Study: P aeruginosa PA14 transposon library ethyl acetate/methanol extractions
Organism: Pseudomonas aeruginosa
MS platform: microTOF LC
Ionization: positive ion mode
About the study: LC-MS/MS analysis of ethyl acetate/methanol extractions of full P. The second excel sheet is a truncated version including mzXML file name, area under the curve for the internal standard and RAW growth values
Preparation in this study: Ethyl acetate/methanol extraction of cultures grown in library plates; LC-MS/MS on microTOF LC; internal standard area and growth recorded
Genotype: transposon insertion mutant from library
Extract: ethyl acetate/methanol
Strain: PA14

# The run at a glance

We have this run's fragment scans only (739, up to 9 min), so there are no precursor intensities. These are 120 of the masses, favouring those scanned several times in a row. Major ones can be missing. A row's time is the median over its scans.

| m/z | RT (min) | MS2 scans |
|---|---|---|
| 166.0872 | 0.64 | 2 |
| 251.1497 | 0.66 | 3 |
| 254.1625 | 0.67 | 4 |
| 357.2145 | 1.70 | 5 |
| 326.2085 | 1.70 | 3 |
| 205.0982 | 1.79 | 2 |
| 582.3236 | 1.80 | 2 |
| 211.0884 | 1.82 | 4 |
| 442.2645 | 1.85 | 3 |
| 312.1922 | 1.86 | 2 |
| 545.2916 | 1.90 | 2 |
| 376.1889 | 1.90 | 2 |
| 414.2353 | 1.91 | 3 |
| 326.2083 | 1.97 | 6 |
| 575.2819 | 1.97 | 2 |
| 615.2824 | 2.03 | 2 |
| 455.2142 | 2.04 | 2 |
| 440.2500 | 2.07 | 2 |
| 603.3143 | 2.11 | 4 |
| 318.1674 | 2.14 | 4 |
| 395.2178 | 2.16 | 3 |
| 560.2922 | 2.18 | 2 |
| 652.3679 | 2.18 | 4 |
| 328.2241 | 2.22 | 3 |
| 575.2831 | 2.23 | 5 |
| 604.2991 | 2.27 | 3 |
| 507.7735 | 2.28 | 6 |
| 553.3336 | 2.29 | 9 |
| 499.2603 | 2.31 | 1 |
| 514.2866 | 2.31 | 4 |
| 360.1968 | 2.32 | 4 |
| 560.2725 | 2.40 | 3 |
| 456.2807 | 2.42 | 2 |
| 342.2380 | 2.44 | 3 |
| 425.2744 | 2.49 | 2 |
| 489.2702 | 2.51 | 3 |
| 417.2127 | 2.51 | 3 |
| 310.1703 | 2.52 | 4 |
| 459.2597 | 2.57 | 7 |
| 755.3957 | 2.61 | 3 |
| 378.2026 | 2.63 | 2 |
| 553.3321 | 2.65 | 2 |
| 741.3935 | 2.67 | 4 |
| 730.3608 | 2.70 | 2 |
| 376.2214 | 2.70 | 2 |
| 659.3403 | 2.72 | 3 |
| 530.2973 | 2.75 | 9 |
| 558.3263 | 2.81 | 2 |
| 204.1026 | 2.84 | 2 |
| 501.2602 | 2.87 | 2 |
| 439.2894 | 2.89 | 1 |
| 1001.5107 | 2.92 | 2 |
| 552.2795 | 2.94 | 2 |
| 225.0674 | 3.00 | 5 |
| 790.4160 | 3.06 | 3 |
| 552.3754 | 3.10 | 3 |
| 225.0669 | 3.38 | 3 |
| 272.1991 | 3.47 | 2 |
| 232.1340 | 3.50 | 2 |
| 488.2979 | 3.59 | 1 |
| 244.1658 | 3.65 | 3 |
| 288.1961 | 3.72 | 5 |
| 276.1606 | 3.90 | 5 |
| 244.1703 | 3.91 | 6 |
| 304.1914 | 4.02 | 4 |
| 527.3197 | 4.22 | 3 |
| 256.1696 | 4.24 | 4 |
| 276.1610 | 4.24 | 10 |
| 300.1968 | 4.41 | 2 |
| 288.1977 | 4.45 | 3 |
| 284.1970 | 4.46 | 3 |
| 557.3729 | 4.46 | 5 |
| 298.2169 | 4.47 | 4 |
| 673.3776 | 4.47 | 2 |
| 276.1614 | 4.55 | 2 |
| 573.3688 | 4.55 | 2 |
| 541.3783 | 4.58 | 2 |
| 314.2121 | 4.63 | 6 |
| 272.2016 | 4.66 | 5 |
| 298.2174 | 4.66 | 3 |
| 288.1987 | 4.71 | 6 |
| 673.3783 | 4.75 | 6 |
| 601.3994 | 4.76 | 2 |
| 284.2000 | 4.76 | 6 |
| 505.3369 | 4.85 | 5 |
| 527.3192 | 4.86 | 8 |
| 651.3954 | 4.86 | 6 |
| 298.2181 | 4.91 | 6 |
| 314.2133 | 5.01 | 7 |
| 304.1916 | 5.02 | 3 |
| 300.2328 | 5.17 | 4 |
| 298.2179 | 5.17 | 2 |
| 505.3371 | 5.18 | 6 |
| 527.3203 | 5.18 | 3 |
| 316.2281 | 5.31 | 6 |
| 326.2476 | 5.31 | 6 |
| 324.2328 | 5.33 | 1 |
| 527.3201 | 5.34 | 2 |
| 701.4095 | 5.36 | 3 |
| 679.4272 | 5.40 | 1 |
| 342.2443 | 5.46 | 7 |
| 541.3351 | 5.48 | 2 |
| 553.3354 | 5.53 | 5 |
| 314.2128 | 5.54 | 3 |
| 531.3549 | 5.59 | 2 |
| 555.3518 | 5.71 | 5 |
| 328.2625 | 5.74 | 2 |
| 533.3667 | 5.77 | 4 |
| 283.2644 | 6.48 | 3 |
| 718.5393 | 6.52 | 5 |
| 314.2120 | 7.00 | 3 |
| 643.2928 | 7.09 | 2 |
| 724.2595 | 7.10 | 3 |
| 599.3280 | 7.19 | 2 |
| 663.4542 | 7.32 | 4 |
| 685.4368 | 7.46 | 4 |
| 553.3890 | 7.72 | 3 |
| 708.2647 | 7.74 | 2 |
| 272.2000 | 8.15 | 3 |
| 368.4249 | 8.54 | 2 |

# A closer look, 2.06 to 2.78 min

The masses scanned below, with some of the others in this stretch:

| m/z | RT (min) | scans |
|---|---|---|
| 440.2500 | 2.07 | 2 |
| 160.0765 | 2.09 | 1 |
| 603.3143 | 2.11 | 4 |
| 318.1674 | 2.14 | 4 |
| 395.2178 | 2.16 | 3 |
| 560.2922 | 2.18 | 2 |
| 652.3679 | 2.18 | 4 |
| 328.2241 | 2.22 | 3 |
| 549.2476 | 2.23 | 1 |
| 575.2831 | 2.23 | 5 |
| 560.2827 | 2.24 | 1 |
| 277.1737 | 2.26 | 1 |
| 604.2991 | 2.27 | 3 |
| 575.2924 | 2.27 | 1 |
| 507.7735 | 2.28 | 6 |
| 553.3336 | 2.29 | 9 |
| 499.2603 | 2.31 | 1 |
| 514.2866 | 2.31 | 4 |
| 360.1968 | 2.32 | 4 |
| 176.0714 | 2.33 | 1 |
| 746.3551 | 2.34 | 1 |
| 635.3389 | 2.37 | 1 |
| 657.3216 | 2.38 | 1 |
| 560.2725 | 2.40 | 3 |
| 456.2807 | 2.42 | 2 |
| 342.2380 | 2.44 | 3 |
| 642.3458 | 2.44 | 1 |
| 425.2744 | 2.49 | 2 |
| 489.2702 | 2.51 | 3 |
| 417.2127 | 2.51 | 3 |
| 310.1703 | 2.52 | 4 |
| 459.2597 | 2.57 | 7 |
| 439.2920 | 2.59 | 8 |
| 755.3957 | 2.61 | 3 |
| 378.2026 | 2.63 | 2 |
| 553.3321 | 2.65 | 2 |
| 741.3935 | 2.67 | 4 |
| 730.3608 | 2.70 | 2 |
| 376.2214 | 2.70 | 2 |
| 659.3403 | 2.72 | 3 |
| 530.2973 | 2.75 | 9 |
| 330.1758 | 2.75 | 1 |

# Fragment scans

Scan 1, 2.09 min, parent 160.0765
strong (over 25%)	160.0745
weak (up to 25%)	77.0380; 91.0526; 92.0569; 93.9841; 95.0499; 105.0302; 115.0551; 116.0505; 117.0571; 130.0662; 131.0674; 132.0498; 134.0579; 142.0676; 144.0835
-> Likely formula C10H9NO ([M+H]+, ion C10H10NO+).
Chance of each structure for C10H9NO [M+H]+: quinolin-4-ylmethanol, OCc1ccnc2ccccc12 0.07; Hydroxymethylquinoline, Cc1cc(O)c2ccccc2n1 0.04; 1-methylisoindole-1-carbaldehyde, CC1(C=O)N=Cc2ccccc21 0.04; not listed 0.85
Peak assignments: 160.0745 = C10H10NO+ precursor; 130.0662 = C9H8N+ (loss of CH2O); 116.0505 = C8H6N+ (loss of C2H4O); 115.0551 = C9H7+ (loss of CH3NO); 95.0499 = C6H7O+ (loss of C4H3N); 91.0526 = C7H7+ (loss of C3H3NO); 77.0380 = C6H5+ (loss of C4H5NO)

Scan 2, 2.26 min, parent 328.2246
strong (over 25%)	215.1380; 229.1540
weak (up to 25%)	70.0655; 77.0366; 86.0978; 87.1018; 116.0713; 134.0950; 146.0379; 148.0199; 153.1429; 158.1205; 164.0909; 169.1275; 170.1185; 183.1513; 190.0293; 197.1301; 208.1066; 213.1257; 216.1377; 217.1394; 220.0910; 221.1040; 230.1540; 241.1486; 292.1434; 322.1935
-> Likely formula C16H29N3O4 ([M+H]+, ion C16H30N3O4+).
Chance of each structure for C16H29N3O4 [M+H]+: Ile-Pro-Val, CCC(C)C(N)C(=O)N1CCCC1C(=O)NC(C(=O)O)C(C)C 0.29; Leu-Pro-Val, CC(C)CC(N)C(=O)N1CCCC1C(=O)NC(C(=O)O)C(C)C 0.10; CCC(C)C(NC(=O)C1CCCN1C(=O)C(N)C(C)C)C(=O)O 0.03; not listed 0.58
Peak assignments: 230.1540 = C15H20NO+; 229.1540 = C11H21N2O3+ (loss of C5H9NO); 216.1377 = C14H18NO+; 215.1380 = C10H19N2O3+; 183.1513 = C10H19N2O+; 86.0978 = C5H12N+; 70.0655 = C4H8N+

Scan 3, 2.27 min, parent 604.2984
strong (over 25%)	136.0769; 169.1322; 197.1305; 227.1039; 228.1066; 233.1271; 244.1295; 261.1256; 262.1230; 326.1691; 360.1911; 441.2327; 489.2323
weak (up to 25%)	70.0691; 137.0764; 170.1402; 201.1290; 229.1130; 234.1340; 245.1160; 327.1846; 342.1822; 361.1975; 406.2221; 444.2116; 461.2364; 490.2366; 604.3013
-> Likely formula C29H41N5O9 ([M+H]+, ion C29H42N5O9+). Class: Polypeptides. A better scan would help confirm this.
Chance of each structure for C29H41N5O9 [M+H]+: beta-casochemotide-1, CC(C)C(NC(=O)C1CCCN1C(=O)C(N)Cc1ccc(O)cc1)C(=O)NC(CCC(=O)O)C(=O)N1CCCC1C(=O)O 0.37; not listed 0.63
Peak assignments: 604.3013 = C29H42N5O9+ precursor; 489.2323 = C24H33N4O7+; 461.2364 = C23H33N4O6+; 342.1822 = C19H24N3O3+; 262.1230 = C18H16NO+; 244.1295 = C10H18N3O4+; 229.1130 = C5H17N4O6+; 201.1290 = C14H17O+; 170.1402 = C7H16N5+; 136.0769 = C8H10NO+

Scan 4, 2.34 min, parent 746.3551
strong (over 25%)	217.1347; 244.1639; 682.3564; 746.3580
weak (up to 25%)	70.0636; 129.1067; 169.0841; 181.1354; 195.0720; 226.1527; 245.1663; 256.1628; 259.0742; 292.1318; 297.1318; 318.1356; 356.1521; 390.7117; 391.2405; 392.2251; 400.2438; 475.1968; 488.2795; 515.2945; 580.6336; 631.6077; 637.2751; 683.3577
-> Best ion formula, uncertain: C35H52N7O9S+. A better scan would help confirm this.
Chance of each structure for C35H51N7O9S [M+H]+: CS(=O)CCC(NC(=O)C1CCC(=O)N1)C(=O)N1CCCC1C(=O)NC(Cc1ccccc1)C(=O)N1CCCC1C(=O)NC(CCCCN)C(=O)O (in silico) 0.12; not listed 0.88
Peak assignments: 746.3580 = C35H52N7O9S+ precursor; 244.1639 = C11H22N3O3+; 181.1354 = C10H17N2O+; 70.0636 = C4H8N+

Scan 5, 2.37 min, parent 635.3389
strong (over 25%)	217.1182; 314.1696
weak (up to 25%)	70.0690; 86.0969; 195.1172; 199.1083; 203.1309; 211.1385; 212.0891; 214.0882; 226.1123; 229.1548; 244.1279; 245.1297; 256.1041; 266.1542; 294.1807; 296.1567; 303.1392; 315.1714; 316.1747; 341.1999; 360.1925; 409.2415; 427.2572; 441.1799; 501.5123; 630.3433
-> Likely formula C30H46N6O9 ([M+H]+, ion C30H47N6O9+). A better scan would help confirm this.
Peak assignments: 360.1925 = C19H26N3O4+; 296.1567 = C9H22N5O6+; 294.1807 = C15H24N3O3+; 266.1542 = C18H20NO+; 229.1548 = C11H21N2O3+; 226.1123 = C5H16N5O5+; 214.0882 = C13H12NO2+; 211.1385 = C6H19N4O4+; 199.1083 = C9H15N2O3+; 195.1172 = C15H15+; 86.0969 = C5H12N+

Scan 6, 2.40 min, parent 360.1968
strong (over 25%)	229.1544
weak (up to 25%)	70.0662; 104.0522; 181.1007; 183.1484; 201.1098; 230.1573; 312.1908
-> Best ion formula, uncertain: C16H30N3O4S+. A better scan would help confirm this.
Chance of each structure for C16H29N3O4S [M+H]+: Met-Pro-Ile, CCC(C)C(NC(=O)C1CCCN1C(=O)C(N)CCSC)C(=O)O 0.17; Met-Pro-Leu, CSCCC(N)C(=O)N1CCCC1C(=O)NC(CC(C)C)C(=O)O 0.05; not listed 0.78
Peak assignments: 229.1544 = C11H21N2O3+; 183.1484 = C10H19N2O+; 104.0522 = C4H10NS+; 70.0662 = C4H8N+

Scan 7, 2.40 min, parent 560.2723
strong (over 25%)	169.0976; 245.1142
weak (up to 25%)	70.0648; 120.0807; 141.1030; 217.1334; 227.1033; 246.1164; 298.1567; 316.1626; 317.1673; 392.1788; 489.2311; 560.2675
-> [M+H]+ of C27H37N5O8; probably CC(N)C(=O)N1CCCC1C(=O)NC(Cc1ccccc1)C(=O)N1CCCC1C(=O)NC(CCC(=O)O)C(=O)O or a near isomer. Class: Polypeptides.
Peak assignments: 560.2675 = C27H38N5O8+ precursor; 245.1142 = C10H17N2O5+; 217.1334 = C13H17N2O+; 169.0976 = C8H13N2O2+; 141.1030 = C7H13N2O+; 120.0807 = C8H10N+; 70.0648 = C4H8N+

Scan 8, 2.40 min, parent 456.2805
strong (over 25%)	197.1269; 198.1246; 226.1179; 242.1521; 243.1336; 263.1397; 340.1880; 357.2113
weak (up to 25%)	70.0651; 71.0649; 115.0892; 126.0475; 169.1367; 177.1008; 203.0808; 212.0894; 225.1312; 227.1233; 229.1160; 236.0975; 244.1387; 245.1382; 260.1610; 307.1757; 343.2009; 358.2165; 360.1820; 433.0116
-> Likely formula C21H37N5O6 ([M+H]+, ion C21H38N5O6+).
Chance of each structure for C21H37N5O6 [M+H]+: CC(C)CC(NC(=O)C(CCC(N)=O)NC(=O)C1CCCN1C(=O)C(N)C(C)C)C(=O)O (in silico) 0.07; CCC(C)C(NC(=O)C(CCC(N)=O)NC(=O)C1CCCN1C(=O)C(N)C(C)C)C(=O)O (in silico) 0.04; not listed 0.89
Peak assignments: 357.2113 = C16H29N4O5+ (loss of C5H9NO); 340.1880 = C16H26N3O5+; 307.1757 = C15H23N4O3+; 263.1397 = C14H19N2O3+; 260.1610 = C11H22N3O4+; 244.1387 = C9H18N5O3+; 243.1336 = C11H19N2O4+; 236.0975 = C6H14N5O5+; 226.1179 = C10H16N3O3+; 225.1312 = C9H21O6+; 203.0808 = C11H11N2O2+; 198.1246 = C9H16N3O2+; 70.0651 = C4H8N+

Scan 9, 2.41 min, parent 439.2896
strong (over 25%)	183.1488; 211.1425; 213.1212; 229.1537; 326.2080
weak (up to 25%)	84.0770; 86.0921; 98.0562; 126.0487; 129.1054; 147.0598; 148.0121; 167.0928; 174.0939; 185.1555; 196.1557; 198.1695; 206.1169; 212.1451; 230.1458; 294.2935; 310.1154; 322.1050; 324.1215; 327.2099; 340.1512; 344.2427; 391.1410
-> Likely formula C22H38N4O5 ([M+H]+, ion C22H39N4O5+). Class: Polypeptides. A better scan would help confirm this.
Chance of each structure for C22H38N4O5 [M+H]+: CCC(C)C(N)C(=O)N1CCCC1C(=O)NC(CC(C)C)C(=O)N1CCCC1C(=O)O (in silico) 0.06; CC(C)CC(N)C(=O)N1CCCC1C(=O)NC(CC(C)C)C(=O)N1CCCC1C(=O)O (in silico) 0.05; CCC(C)C(NC(=O)C1CCCN1C(=O)C(N)CC(C)C)C(=O)N1CCCC1C(=O)O (in silico) 0.03; not listed 0.86
Peak assignments: 344.2427 = C18H34NO5+ (loss of C4H5N3); 294.2935 = C18H36N3+; 229.1537 = C11H21N2O3+; 206.1169 = C12H16NO2+; 183.1488 = C10H19N2O+

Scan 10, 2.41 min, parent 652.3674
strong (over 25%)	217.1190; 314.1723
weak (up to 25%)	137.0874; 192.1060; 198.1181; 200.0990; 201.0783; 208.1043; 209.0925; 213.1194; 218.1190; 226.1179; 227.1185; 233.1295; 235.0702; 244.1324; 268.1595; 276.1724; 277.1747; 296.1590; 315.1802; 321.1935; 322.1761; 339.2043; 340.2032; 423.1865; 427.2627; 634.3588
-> Likely formula C30H49N7O9 ([M+H]+, ion C30H50N7O9+). Class: Polypeptides.
Chance of each structure for C30H49N7O9 [M+H]+: CC(C)CC(NC(=O)C1CCCN1C(=O)C(N)CCC(N)=O)C(=O)N1CCCC1C(=O)N1CCCC1C(=O)NC(C(=O)O)C(C)O (in silico) 0.13; not listed 0.87
Peak assignments: 634.3588 = C30H48N7O8+ (loss of H2O); 268.1595 = C8H22N5O5+; 233.1295 = C13H17N2O2+; 227.1185 = C14H15N2O+; 226.1179 = C10H16N3O3+; 218.1190 = C13H16NO2+; 213.1194 = C5H17N4O5+; 209.0925 = C10H13N2O3+; 208.1043 = C5H14N5O4+

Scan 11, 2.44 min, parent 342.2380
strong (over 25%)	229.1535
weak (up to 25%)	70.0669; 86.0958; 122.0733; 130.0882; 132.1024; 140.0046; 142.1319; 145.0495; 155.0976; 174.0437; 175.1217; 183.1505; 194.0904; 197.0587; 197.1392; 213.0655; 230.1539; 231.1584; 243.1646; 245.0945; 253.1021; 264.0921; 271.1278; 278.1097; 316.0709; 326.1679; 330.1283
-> [M+H]+ of C17H31N3O4; a weak lead is diprotin A, CCC(C)C(N)C(=O)N1CCCC1C(=O)NC(C(=O)O)C(C)CC or something close to it. Class: Carboxylic acids and derivatives.
Chance of each structure for C17H31N3O4 [M+H]+: diprotin A, CCC(C)C(N)C(=O)N1CCCC1C(=O)NC(C(=O)O)C(C)CC 0.34; Ile-Pro-Leu, CCC(C)C(N)C(=O)N1CCCC1C(=O)NC(CC(C)C)C(=O)O 0.03; CCC(C)C(N)C(=O)N1CCCC1C(=O)NC(C(=O)OC)C(C)C (in silico) 0.03; not listed 0.60
Peak assignments: 229.1535 = C11H21N2O3+; 183.1505 = C10H19N2O+; 86.0958 = C5H12N+; 70.0669 = C4H8N+

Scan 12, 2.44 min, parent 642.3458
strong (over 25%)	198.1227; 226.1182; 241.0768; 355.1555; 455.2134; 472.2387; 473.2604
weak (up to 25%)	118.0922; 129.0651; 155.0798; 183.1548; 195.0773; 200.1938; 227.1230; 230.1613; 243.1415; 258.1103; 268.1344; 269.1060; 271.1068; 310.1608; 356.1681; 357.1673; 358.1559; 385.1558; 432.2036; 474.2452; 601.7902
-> Best ion formula, uncertain: C28H48N7O10+. A better scan would help confirm this.
Peak assignments: 385.1558 = C12H25N4O10+; 358.1559 = C10H24N5O9+; 230.1613 = C9H20N5O2+; 226.1182 = C10H16N3O3+; 198.1227 = C9H16N3O2+; 195.0773 = C9H11N2O3+; 129.0651 = C5H9N2O2+

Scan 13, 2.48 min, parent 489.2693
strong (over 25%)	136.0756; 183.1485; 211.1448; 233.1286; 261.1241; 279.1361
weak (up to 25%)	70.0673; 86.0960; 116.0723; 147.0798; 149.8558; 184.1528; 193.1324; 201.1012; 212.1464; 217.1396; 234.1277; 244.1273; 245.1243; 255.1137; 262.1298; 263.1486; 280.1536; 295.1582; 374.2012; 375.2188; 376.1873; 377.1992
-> [M+H]+ of C25H36N4O6; a weak lead is CC(C)CC(N)C(=O)N1CCCC1C(=O)NC(Cc1ccc(O)cc1)C(=O)N1CCCC1C(=O)O or something close to it. Class: Polypeptides.
Chance of each structure for C25H36N4O6 [M+H]+: CC(C)CC(N)C(=O)N1CCCC1C(=O)NC(Cc1ccc(O)cc1)C(=O)N1CCCC1C(=O)O 0.34; CCC(C)C(N)C(=O)N1CCCC1C(=O)NC(Cc1ccc(O)cc1)C(=O)N1CCCC1C(=O)O (in silico) 0.06; not listed 0.60
Peak assignments: 280.1536 = C15H22NO4+; 261.1241 = C14H17N2O3+; 245.1243 = C9H17N4O4+; 244.1273 = C10H18N3O4+; 234.1277 = C17H16N+; 233.1286 = C13H17N2O2+; 211.1448 = C11H19N2O2+; 201.1012 = C12H13N2O+; 193.1324 = C11H17N2O+; 183.1485 = C10H19N2O+; 147.0798 = C10H11O+; 136.0756 = C8H10NO+; 116.0723 = C5H10NO2+; 86.0960 = C5H12N+

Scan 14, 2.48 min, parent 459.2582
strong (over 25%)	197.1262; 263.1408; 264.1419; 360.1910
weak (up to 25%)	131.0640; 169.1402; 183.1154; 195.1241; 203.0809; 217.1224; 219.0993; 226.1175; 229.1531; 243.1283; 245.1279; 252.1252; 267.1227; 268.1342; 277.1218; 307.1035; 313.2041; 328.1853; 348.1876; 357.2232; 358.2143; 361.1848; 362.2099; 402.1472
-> Best ion formula, uncertain: C24H35N4O5+. A better scan would help confirm this.
Peak assignments: 361.1848 = C18H25N4O4+ (loss of C6H10O); 360.1910 = C19H26N3O4+ (loss of C5H9NO); 358.2143 = C20H28N3O3+; 348.1876 = C18H26N3O4+; 328.1853 = C15H26N3O5+; 313.2041 = C18H25N4O+; 307.1035 = C13H15N4O5+; 268.1342 = C17H18NO2+; 245.1279 = C14H17N2O2+; 229.1531 = C11H21N2O3+; 226.1175 = C10H16N3O3+; 217.1224 = C14H17O2+; 203.0809 = C11H11N2O2+; 183.1154 = C14H15+

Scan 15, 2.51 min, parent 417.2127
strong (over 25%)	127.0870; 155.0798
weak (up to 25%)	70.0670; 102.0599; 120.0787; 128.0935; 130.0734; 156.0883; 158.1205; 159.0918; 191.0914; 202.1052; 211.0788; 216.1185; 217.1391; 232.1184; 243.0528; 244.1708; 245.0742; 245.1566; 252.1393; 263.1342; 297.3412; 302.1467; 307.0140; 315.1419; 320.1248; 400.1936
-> Likely formula C21H28N4O5 ([M+H]+, ion C21H29N4O5+). Class: Polypeptides. A better scan would help confirm this.
Chance of each structure for C21H28N4O5 [M+H]+: NCC(=O)N1CCCC1C(=O)NC(Cc1ccccc1)C(=O)N1CCCC1C(=O)O (in silico) 0.12; not listed 0.88
Peak assignments: 315.1419 = C16H19N4O3+; 302.1467 = C16H20N3O3+; 263.1342 = C9H19N4O5+; 252.1393 = C17H18NO+; 244.1708 = C16H22NO+; 243.0528 = C11H7N4O3+; 232.1184 = C10H18NO5+; 159.0918 = C10H11N2+; 155.0798 = C7H11N2O2+; 127.0870 = C6H11N2O+

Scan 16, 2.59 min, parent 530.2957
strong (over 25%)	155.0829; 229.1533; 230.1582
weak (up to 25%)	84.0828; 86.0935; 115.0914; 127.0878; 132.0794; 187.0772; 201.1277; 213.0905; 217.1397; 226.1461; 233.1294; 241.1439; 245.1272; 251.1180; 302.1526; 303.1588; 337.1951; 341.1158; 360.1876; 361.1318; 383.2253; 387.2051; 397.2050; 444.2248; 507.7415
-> [M+H]+ of C27H39N5O6; a weak lead is CCC(C)C(NC(=O)C1CCCN1C(=O)CNC(=O)C1CCCN1C(=O)C(N)Cc1ccccc1)C(=O)O or something close to it. Class: Polypeptides. A better scan would help confirm this.
Chance of each structure for C27H39N5O6 [M+H]+: CCC(C)C(NC(=O)C1CCCN1C(=O)CNC(=O)C1CCCN1C(=O)C(N)Cc1ccccc1)C(=O)O 0.29; CC(C)CC(NC(=O)C1CCCN1C(=O)CNC(=O)C1CCCN1C(=O)C(N)Cc1ccccc1)C(=O)O (in silico) 0.07; CCC(C)C(NC(=O)C1CCCN1C(=O)C(Cc1ccccc1)NC(=O)C1CCCN1C(=O)CN)C(=O)O 0.03; not listed 0.61
Peak assignments: 341.1158 = C18H17N2O5+; 303.1588 = C18H23O4+; 302.1526 = C16H20N3O3+; 251.1180 = C16H15N2O+; 233.1294 = C13H17N2O2+; 229.1533 = C11H21N2O3+; 213.0905 = C14H13O2+; 201.1277 = C14H17O+; 187.0772 = C12H11O2+; 155.0829 = C7H11N2O2+; 132.0794 = C9H10N+; 127.0878 = C6H11N2O+

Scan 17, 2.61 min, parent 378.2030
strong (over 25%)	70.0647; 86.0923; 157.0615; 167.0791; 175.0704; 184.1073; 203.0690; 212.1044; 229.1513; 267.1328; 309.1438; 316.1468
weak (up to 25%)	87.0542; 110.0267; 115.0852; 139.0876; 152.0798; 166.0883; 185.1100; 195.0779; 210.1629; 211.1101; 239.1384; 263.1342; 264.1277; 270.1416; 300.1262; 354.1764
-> Probably not a sample metabolite as such: magnesium adduct ion, MgC18H30N2O5+.

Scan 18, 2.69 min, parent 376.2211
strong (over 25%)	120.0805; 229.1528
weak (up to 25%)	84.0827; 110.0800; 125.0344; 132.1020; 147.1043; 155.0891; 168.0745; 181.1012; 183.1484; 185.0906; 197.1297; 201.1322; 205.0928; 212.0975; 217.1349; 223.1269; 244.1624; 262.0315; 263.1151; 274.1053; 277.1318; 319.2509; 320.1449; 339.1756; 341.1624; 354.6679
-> Best ion formula, uncertain: C20H30N3O4+.
Chance of each structure for C20H29N3O4 [M+H]+: Phe-Pro-Ile, CCC(C)C(NC(=O)C1CCCN1C(=O)C(N)Cc1ccccc1)C(=O)O 0.38; CC(C)C(NC(=O)C1CCN(C(=O)C(N)Cc2ccccc2)CC1)C(=O)O 0.08; not listed 0.54
Peak assignments: 277.1318 = C18H17N2O+; 274.1053 = C15H16NO4+; 229.1528 = C11H21N2O3+; 217.1349 = C13H17N2O+; 197.1297 = C10H17N2O2+; 185.0906 = C8H13N2O3+; 183.1484 = C10H19N2O+; 181.1012 = C14H13+; 132.1020 = C6H14NO2+; 125.0344 = C5H5N2O2+; 120.0805 = C8H10N+; 84.0827 = C5H10N+

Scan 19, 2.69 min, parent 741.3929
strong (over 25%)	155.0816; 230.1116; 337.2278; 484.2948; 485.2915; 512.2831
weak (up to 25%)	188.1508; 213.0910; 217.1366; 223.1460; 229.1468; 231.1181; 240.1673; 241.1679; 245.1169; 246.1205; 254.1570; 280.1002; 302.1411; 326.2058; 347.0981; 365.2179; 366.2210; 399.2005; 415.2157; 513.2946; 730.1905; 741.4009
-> Best ion formula, uncertain: C36H53N8O9+.
Chance of each structure for C36H52N8O9 [M+H]+: CCC(C)C(NC(=O)C1CCCN1C(=O)CNC(=O)C1CCCN1C(=O)C(N)Cc1ccccc1)C(=O)N1CCCC1C(=O)NC(CC(N)=O)C(=O)O 0.38; not listed 0.62
Peak assignments: 741.4009 = C36H53N8O9+ precursor; 246.1205 = C8H16N5O4+; 240.1673 = C7H22N5O4+; 229.1468 = C13H17N4+; 213.0910 = C14H13O2+; 188.1508 = C7H18N5O+; 155.0816 = C7H11N2O2+

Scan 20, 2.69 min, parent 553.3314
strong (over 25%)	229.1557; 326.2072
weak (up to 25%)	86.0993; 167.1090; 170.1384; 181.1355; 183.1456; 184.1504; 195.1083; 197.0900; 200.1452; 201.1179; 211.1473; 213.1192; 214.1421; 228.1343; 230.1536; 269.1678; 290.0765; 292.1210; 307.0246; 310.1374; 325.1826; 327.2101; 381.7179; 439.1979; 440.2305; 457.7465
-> [M+H]+ of C26H44N6O7; a weak lead is CCC(C)C(NC(=O)C(N)CC(N)=O)C(=O)N1CCCC1C(=O)N1CCCC1C(=O)NC(CC(C)C)C(=O)O or something close to it. Class: Polypeptides. A better scan would help confirm this.
Chance of each structure for C26H44N6O7 [M+H]+: CCC(C)C(NC(=O)C(N)CC(N)=O)C(=O)N1CCCC1C(=O)N1CCCC1C(=O)NC(CC(C)C)C(=O)O 0.28; CCC(C)C(NC(=O)C1CCCN1C(=O)C1CCCN1C(=O)C(NC(=O)C(N)CC(N)=O)C(C)CC)C(=O)O (in silico) 0.08; not listed 0.64
Peak assignments: 440.2305 = C23H30N5O4+; 439.1979 = C18H27N6O7+; 325.1826 = C10H25N6O6+; 230.1536 = C15H20NO+; 229.1557 = C11H21N2O3+; 228.1343 = C10H18N3O3+; 213.1192 = C5H17N4O5+; 211.1473 = C16H19+; 200.1452 = C14H18N+; 195.1083 = C5H15N4O4+; 181.1355 = C10H17N2O+; 170.1384 = C7H16N5+

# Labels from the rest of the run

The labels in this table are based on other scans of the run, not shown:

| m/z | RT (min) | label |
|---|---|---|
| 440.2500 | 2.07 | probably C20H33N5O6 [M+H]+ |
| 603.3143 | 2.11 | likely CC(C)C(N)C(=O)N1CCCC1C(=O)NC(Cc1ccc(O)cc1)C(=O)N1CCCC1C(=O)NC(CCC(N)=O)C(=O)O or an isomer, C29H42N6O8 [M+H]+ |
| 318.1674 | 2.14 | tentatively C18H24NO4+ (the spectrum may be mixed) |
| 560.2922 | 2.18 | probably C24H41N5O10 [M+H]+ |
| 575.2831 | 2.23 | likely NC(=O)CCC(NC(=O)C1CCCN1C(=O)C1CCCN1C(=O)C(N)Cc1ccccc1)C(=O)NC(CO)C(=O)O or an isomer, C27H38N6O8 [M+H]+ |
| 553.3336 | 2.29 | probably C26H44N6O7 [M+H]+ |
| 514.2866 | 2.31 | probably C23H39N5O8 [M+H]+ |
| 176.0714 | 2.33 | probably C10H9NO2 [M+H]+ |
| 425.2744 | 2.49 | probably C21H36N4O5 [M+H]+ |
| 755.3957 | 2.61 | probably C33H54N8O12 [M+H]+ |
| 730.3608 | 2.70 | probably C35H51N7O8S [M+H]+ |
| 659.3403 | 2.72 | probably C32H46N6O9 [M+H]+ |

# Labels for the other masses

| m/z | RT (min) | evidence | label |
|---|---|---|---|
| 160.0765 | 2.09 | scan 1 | probably C10H9NO [M+H]+ |
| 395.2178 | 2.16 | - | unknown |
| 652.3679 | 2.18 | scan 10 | probably C30H49N7O9 [M+H]+ |
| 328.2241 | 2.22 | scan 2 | probably C16H29N3O4 [M+H]+ |
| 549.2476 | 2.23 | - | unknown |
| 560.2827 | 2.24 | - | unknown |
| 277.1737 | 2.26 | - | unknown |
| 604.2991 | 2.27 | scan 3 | probably C29H41N5O9 [M+H]+ |
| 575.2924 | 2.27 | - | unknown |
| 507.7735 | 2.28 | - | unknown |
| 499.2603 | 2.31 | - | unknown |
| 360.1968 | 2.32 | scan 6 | tentatively C16H30N3O4S+ |
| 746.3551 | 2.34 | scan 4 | tentatively C35H52N7O9S+ |
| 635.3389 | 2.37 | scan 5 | probably C30H46N6O9 [M+H]+ |
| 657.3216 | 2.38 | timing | probably [M+Na]+ of the molecule that gives 635.3389 (C30H46N6O9) |
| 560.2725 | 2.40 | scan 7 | likely CC(N)C(=O)N1CCCC1C(=O)NC(Cc1ccccc1)C(=O)N1CCCC1C(=O)NC(CCC(=O)O)C(=O)O or an isomer, C27H37N5O8 [M+H]+ |
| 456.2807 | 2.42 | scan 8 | probably C21H37N5O6 [M+H]+ |
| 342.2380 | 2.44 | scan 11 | tentatively diprotin A or an isomer, C17H31N3O4 [M+H]+ |
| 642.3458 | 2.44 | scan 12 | tentatively C28H48N7O10+ |
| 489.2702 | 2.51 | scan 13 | tentatively CC(C)CC(N)C(=O)N1CCCC1C(=O)NC(Cc1ccc(O)cc1)C(=O)N1CCCC1C(=O)O or an isomer, C25H36N4O6 [M+H]+ |
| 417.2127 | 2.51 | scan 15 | probably C21H28N4O5 [M+H]+ |
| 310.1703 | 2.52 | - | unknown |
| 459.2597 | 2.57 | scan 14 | tentatively C24H35N4O5+ |
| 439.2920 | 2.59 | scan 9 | probably C22H38N4O5 [M+H]+ |
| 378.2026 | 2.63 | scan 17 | probably a magnesium adduct ion |
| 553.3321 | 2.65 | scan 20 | tentatively CCC(C)C(NC(=O)C(N)CC(N)=O)C(=O)N1CCCC1C(=O)N1CCCC1C(=O)NC(CC(C)C)C(=O)O or an isomer, C26H44N6O7 [M+H]+ |
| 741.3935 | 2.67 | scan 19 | tentatively C36H53N8O9+ |
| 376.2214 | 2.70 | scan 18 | tentatively C20H30N3O4+ |
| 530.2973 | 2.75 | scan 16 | tentatively CCC(C)C(NC(=O)C1CCCN1C(=O)CNC(=O)C1CCCN1C(=O)C(N)Cc1ccccc1)C(=O)O or an isomer, C27H39N5O6 [M+H]+ |
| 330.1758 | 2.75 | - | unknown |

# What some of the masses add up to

- At 2.37 min, 2 masses probably come from one molecule, C30H46N6O9: 635.3389 [M+H]+ and 657.3216 [M+Na]+.